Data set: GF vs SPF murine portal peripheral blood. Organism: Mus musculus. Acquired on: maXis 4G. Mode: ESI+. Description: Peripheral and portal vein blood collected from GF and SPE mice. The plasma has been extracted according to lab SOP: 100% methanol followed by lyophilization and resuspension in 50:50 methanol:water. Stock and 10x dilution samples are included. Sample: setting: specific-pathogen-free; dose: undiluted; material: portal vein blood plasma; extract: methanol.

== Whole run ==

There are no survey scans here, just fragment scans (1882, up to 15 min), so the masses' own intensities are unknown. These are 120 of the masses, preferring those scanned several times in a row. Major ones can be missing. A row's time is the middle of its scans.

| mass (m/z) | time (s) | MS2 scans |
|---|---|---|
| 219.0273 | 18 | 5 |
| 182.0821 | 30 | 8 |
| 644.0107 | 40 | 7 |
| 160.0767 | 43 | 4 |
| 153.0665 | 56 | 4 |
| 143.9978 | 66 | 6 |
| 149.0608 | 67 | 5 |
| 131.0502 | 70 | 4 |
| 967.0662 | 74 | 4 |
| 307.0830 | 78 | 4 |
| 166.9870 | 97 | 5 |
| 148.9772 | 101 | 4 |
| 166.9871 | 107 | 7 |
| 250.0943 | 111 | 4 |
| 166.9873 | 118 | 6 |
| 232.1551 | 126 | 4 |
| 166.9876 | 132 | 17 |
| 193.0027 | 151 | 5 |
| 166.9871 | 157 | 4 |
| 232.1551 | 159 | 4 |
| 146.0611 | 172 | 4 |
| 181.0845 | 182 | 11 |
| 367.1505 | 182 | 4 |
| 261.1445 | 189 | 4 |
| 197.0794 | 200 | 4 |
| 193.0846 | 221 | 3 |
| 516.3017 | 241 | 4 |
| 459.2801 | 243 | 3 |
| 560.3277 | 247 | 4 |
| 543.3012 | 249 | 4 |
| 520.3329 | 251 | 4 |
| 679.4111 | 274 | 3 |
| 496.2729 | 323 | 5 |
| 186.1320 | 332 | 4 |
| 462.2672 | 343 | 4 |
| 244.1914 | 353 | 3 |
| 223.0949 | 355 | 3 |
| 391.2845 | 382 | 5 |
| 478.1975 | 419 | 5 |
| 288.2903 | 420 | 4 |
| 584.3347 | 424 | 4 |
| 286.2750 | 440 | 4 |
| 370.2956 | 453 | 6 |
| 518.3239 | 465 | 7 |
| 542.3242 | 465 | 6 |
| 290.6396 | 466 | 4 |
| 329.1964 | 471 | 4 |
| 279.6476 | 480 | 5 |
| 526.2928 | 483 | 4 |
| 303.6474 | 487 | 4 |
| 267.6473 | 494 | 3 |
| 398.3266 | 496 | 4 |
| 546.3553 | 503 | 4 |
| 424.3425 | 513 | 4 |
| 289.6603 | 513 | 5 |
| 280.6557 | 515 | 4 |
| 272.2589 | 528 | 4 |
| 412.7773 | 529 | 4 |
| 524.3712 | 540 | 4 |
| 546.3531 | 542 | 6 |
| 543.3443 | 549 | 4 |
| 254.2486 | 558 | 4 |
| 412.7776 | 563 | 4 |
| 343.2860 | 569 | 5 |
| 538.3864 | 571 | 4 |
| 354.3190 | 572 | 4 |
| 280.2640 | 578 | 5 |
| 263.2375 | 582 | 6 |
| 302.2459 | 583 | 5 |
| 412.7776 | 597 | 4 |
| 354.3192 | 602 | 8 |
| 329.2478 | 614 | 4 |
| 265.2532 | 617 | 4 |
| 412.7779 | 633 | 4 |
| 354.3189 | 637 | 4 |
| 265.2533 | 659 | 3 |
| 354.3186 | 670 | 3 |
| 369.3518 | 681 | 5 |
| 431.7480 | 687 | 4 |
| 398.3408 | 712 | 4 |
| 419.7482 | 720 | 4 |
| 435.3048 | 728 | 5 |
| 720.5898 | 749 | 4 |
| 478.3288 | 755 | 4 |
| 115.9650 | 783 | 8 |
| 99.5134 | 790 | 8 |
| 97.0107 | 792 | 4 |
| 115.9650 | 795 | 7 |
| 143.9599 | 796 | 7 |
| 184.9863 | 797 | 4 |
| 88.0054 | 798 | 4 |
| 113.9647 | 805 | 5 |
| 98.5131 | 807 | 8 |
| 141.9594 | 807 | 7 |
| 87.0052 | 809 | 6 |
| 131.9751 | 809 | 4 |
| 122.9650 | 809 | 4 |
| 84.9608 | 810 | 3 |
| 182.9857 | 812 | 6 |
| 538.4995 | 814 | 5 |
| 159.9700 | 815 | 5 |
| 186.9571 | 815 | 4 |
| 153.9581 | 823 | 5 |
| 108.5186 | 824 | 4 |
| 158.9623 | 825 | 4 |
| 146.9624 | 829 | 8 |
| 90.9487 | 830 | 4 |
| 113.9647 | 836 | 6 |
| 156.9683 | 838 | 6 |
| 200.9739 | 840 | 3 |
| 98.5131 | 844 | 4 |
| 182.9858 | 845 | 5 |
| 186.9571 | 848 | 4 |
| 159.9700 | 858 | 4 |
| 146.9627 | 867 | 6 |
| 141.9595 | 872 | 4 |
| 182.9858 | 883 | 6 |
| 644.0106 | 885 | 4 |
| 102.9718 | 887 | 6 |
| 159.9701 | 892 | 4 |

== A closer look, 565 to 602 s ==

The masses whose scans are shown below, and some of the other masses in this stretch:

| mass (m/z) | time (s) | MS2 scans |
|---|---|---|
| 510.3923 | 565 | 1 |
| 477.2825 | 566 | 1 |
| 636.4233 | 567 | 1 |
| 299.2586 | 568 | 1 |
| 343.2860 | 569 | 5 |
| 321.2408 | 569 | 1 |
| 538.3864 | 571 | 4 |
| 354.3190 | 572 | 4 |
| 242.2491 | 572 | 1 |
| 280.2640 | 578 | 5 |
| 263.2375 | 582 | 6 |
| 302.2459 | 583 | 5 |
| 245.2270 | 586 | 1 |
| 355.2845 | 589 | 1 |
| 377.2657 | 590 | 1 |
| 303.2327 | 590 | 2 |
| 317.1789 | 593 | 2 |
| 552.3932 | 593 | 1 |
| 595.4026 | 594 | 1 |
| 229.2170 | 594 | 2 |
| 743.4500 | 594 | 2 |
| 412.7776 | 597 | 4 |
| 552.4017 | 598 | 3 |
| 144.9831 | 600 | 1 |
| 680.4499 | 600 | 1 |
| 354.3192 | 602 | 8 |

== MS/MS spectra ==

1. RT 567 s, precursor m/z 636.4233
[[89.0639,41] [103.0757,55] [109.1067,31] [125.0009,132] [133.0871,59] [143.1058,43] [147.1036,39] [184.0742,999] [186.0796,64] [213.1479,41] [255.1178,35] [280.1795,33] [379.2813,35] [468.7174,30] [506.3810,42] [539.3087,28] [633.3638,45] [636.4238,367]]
Likely formula C32H62NO9P ([M+H]+, ion C32H63NO9P+). Estimated probability 0.79. Class: Glycerophospholipids.
Assigned peaks: 103.0757 C5H11O2+; 125.0009 C2H6O4P+; 184.0742 C5H15NO4P+; 636.4238 C32H63NO9P+ precursor

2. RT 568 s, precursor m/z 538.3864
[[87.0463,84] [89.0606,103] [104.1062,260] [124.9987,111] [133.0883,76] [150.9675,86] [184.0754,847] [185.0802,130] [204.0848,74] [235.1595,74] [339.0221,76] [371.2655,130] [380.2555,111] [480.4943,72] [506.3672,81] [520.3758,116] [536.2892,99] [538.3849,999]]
[M+H]+ of LPC 19:0, C27H56NO7P (rule-based lipid annotation). Branching and the place of the chain on the backbone are not determined.
Assigned peaks: 184.0754 C5H15NO4P+; 538.3849 C27H57NO7P+ precursor

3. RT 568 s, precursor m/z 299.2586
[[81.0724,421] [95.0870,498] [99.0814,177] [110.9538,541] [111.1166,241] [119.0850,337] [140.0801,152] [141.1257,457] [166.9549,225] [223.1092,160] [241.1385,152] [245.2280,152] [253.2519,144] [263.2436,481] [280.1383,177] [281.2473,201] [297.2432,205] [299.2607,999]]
Best ion formula, uncertain: C18H35O3+. Some main peaks are unassigned, so the spectrum may be mixed.

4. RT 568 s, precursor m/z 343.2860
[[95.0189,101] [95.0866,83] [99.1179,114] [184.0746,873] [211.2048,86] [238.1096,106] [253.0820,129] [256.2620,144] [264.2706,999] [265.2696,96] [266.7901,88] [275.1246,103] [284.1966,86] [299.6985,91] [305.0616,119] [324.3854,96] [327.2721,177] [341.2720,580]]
Fragments with one fitting formula: 99.1179 C7H15+, 95.0866 C7H11+.

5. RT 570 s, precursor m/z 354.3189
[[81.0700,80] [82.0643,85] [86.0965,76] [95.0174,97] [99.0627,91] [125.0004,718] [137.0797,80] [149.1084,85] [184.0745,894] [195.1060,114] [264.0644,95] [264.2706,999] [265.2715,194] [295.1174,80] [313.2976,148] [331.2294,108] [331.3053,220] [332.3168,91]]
Fragments with one fitting formula: 149.1084 C9H13N2+, 86.0965 C5H12N+, 81.0700 C6H9+.

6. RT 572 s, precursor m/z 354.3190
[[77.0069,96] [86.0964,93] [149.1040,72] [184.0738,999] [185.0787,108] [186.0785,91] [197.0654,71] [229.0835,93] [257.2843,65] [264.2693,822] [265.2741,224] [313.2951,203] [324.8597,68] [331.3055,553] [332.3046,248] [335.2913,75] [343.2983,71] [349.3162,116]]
Fragments with one fitting formula: 86.0964 C5H12N+.

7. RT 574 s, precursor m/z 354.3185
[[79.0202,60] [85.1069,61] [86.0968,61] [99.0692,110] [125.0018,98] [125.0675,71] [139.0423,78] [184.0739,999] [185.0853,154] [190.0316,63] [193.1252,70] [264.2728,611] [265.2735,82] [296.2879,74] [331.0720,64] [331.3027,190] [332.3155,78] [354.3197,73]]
Fragments with one fitting formula: 86.0968 C5H12N+.

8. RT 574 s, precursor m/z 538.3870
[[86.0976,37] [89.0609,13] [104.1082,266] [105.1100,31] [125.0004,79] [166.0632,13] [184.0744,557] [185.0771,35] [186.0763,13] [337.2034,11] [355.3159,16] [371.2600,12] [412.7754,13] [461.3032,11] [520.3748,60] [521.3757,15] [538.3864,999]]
Fragments are those of a lysophosphatidylcholine. Mass fits LPC 19:0, C27H56NO7P, as [M+H]+. Branching and the place of the chain on the backbone are not determined.
Assigned peaks: 86.0976 C5H12N+; 104.1082 C5H14NO+; 125.0004 C2H6O4P+; 184.0744 C5H15NO4P+; 538.3864 C27H57NO7P+ precursor

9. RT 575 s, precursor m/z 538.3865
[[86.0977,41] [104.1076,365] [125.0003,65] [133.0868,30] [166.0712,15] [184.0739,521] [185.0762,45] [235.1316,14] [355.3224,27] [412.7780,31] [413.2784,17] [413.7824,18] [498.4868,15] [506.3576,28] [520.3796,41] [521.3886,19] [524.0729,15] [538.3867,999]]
Lipid: LPC 19:0 (C27H56NO7P, [M+H]+). Branching and the place of the chain on the backbone are not determined.
Assigned peaks: 86.0977 C5H12N+; 104.1076 C5H14NO+; 125.0003 C2H6O4P+; 184.0739 C5H15NO4P+; 355.3224 C22H43O3+; 520.3796 C27H55NO6P+; 538.3867 C27H57NO7P+ precursor

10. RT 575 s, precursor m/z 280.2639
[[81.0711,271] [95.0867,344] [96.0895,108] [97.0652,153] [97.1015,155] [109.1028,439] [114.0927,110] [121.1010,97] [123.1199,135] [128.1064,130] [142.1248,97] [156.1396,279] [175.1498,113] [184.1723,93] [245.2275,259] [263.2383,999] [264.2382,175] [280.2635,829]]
A weak lead: FA 18:2 amide, C18H33NO, [M+H]+. Estimated probability 0.69.
Assigned peaks: 81.0711 C6H9+; 95.0867 C7H11+; 97.0652 C6H9O+; 97.1015 C7H13+; 109.1028 C8H13+; 114.0927 C6H12NO+; 121.1010 C9H13+; 156.1396 C9H18NO+; 245.2275 C18H29+; 263.2383 C18H31O+; 280.2635 C18H34NO+ precursor

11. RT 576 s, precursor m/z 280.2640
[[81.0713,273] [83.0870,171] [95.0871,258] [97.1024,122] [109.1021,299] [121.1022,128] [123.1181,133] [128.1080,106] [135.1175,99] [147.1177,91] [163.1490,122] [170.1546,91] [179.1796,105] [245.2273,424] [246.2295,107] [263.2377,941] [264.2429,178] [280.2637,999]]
Probably FA 18:2 amide, C18H33NO, as [M+H]+. Estimated probability 0.77.
Assigned peaks: 81.0713 C6H9+; 83.0870 C6H11+; 97.1024 C7H13+; 109.1021 C8H13+; 121.1022 C9H13+; 123.1181 C9H15+; 128.1080 C7H14NO+; 135.1175 C10H15+; 147.1177 C11H15+; 163.1490 C12H19+; 170.1546 C10H20NO+; 179.1796 C13H23+; 245.2273 C18H29+; 263.2377 C18H31O+; 280.2637 C18H34NO+ precursor

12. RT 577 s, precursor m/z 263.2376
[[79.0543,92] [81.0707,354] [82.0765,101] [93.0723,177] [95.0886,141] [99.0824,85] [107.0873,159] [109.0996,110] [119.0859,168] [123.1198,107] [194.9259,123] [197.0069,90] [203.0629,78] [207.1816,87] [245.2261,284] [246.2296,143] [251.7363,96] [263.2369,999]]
Appears at about the same time as scan 11, and together they fit one molecule, C18H33NO, as [M+H]+ there and [M+H-NH3]+ here. From this scan alone: Fragments with one fitting formula: 119.0859 C9H11+, 81.0707 C6H9+, 79.0543 C6H7+.

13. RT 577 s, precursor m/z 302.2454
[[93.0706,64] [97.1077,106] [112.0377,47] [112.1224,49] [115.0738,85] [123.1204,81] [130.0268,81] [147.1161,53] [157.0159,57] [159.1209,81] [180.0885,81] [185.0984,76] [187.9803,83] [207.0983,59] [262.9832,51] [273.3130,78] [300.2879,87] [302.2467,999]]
Ion formula C18H33NNaO+; adduct and structure open. This ion alone may not settle the call.

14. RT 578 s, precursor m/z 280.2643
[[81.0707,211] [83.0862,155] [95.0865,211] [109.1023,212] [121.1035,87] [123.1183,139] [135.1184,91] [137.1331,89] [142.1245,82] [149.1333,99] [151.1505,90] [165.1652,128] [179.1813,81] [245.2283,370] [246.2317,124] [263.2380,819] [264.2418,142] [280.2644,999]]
Probably FA 18:2 amide, C18H33NO, as [M+H]+. Estimated probability 0.71.
Assigned peaks: 81.0707 C6H9+; 83.0862 C6H11+; 95.0865 C7H11+; 109.1023 C8H13+; 123.1183 C9H15+; 135.1184 C10H15+; 137.1331 C10H17+; 142.1245 C8H16NO+; 149.1333 C11H17+; 165.1652 C12H21+; 179.1813 C13H23+; 245.2283 C18H29+; 263.2380 C18H31O+; 280.2644 C18H34NO+ precursor

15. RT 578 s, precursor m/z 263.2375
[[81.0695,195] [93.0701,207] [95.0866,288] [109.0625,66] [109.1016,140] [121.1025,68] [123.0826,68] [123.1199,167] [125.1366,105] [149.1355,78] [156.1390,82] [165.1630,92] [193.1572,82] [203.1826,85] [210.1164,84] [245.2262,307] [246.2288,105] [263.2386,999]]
Elutes with scan 11, and together they fit one molecule, C18H33NO, as [M+H]+ there and [M+H-NH3]+ here. So this ion is probably C18H31O+.

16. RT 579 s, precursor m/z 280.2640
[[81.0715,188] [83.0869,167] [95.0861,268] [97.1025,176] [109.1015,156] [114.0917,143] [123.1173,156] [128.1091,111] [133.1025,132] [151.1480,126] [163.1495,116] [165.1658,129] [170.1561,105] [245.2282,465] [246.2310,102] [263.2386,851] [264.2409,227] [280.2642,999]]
A weak lead: FA 18:2 amide, C18H33NO, [M+H]+. Estimated probability 0.60.
Assigned peaks: 83.0869 C6H11+; 95.0861 C7H11+; 97.1025 C7H13+; 109.1015 C8H13+; 114.0917 C6H12NO+; 123.1173 C9H15+; 133.1025 C10H13+; 163.1495 C12H19+; 165.1658 C12H21+; 245.2282 C18H29+; 263.2386 C18H31O+; 280.2642 C18H34NO+ precursor

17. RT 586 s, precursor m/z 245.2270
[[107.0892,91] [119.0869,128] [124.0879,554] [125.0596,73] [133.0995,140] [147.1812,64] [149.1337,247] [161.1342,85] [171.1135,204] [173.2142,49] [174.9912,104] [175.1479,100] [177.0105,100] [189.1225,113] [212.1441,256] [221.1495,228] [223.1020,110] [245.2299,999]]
Fragments with one fitting formula: 149.1337 C11H17+, 119.0869 C9H11+.

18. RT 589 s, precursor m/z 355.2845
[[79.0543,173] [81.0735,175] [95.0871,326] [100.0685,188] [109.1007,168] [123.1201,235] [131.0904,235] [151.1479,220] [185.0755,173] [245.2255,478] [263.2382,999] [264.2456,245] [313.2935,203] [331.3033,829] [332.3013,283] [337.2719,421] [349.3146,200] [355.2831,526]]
Fragments with one fitting formula: 79.0543 C6H7+.

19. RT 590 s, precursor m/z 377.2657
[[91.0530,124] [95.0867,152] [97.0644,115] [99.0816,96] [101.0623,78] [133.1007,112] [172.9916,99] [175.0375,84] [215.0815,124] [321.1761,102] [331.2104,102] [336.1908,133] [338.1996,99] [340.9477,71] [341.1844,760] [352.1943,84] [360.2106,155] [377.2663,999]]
Fragments with one fitting formula: 99.0816 C6H11O+, 95.0867 C7H11+.

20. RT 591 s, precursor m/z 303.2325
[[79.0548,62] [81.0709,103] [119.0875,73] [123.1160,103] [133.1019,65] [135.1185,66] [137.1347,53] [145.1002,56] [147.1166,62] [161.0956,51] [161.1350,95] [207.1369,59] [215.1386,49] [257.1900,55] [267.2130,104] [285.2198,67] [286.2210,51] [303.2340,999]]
Ion formula C20H31O2+; adduct and structure open.

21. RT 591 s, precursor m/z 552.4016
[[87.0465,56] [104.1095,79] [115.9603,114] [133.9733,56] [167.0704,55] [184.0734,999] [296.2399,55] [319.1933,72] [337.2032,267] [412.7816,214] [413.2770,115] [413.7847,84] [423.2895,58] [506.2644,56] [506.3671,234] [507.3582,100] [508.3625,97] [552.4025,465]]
Best ion formula, uncertain: C28H59NO7P+. Estimated probability 0.80. Class: Glycerophospholipids.
Assigned peaks: 167.0704 C9H11O3+; 296.2399 C21H30N+; 423.2895 C21H44O6P+; 552.4025 C28H59NO7P+ precursor

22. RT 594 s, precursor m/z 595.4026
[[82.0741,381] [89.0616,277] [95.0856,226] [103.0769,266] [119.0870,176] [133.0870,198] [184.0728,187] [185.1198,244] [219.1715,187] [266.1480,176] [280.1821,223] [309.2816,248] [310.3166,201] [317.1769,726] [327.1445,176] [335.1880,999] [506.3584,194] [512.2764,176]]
Fragments with one fitting formula: 133.0870 C6H13O3+, 95.0856 C7H11+. Often a marker: 133.0870 (polyethylene glycol unit); isomers are possible.

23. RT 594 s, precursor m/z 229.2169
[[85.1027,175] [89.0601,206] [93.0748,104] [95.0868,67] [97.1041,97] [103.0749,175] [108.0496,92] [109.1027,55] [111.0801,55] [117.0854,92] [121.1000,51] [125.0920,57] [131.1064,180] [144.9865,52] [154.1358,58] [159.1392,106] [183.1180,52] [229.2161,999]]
Fragments with one fitting formula: 159.1392 C9H19O2+, 89.0601 C4H9O2+. Often a marker: 89.0601 (polyethylene glycol unit); isomers are possible.

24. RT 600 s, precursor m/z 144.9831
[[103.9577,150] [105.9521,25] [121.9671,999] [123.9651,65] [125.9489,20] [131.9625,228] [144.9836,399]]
Best ion formula, uncertain: C5H2N2NaS+. The call may need more than this one scan. Some main peaks are unassigned, so the spectrum may be mixed.

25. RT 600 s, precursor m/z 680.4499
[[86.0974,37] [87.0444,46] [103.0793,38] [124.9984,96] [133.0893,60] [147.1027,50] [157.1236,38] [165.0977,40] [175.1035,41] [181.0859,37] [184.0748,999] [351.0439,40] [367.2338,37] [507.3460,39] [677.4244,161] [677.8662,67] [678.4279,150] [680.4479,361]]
Likely formula C34H66NO10P ([M+H]+, ion C34H67NO10P+). Estimated probability 0.79. Class: Glycerophospholipids.
Assigned peaks: 87.0444 C4H7O2+; 147.1027 C7H15O3+; 184.0748 C5H15NO4P+; 680.4479 C34H67NO10P+ precursor

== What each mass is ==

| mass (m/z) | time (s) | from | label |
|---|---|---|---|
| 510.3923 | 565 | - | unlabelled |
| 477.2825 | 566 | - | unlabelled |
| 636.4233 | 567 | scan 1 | probably C32H62NO9P [M+H]+ |
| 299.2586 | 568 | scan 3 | tentatively C18H35O3+ (the spectrum may be mixed) |
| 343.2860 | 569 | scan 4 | unlabelled |
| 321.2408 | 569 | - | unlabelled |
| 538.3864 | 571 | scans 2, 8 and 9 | LPC 19:0, C27H56NO7P [M+H]+ |
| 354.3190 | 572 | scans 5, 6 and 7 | unlabelled |
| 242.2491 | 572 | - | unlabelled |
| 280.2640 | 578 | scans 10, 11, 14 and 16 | likely FA 18:2 amide, C18H33NO [M+H]+ |
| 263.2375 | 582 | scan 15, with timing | probably [M+H-NH3]+ of the molecule that gives 280.2640 (likely FA 18:2 amide) |
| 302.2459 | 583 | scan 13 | probably C18H33NNaO+ |
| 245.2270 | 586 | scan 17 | unlabelled |
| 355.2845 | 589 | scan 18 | unlabelled |
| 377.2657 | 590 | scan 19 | unlabelled |
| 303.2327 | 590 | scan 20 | probably C20H31O2+ |
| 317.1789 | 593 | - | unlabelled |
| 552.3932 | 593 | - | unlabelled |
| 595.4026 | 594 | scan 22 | unlabelled |
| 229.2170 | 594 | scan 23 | unlabelled |
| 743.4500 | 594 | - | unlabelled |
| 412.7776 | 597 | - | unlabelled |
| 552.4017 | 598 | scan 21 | tentatively C28H59NO7P+ |
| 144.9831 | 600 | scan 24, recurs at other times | tentatively C5H2N2NaS+ (the spectrum may be mixed) (perhaps background, or a peak's tail) |
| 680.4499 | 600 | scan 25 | probably C34H66NO10P [M+H]+ |
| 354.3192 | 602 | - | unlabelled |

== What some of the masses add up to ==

- At 578 s, 2 masses probably come from one molecule, likely FA 18:2 amide (C18H33NO): 280.2640 [M+H]+ and 263.2375 [M+H-NH3]+.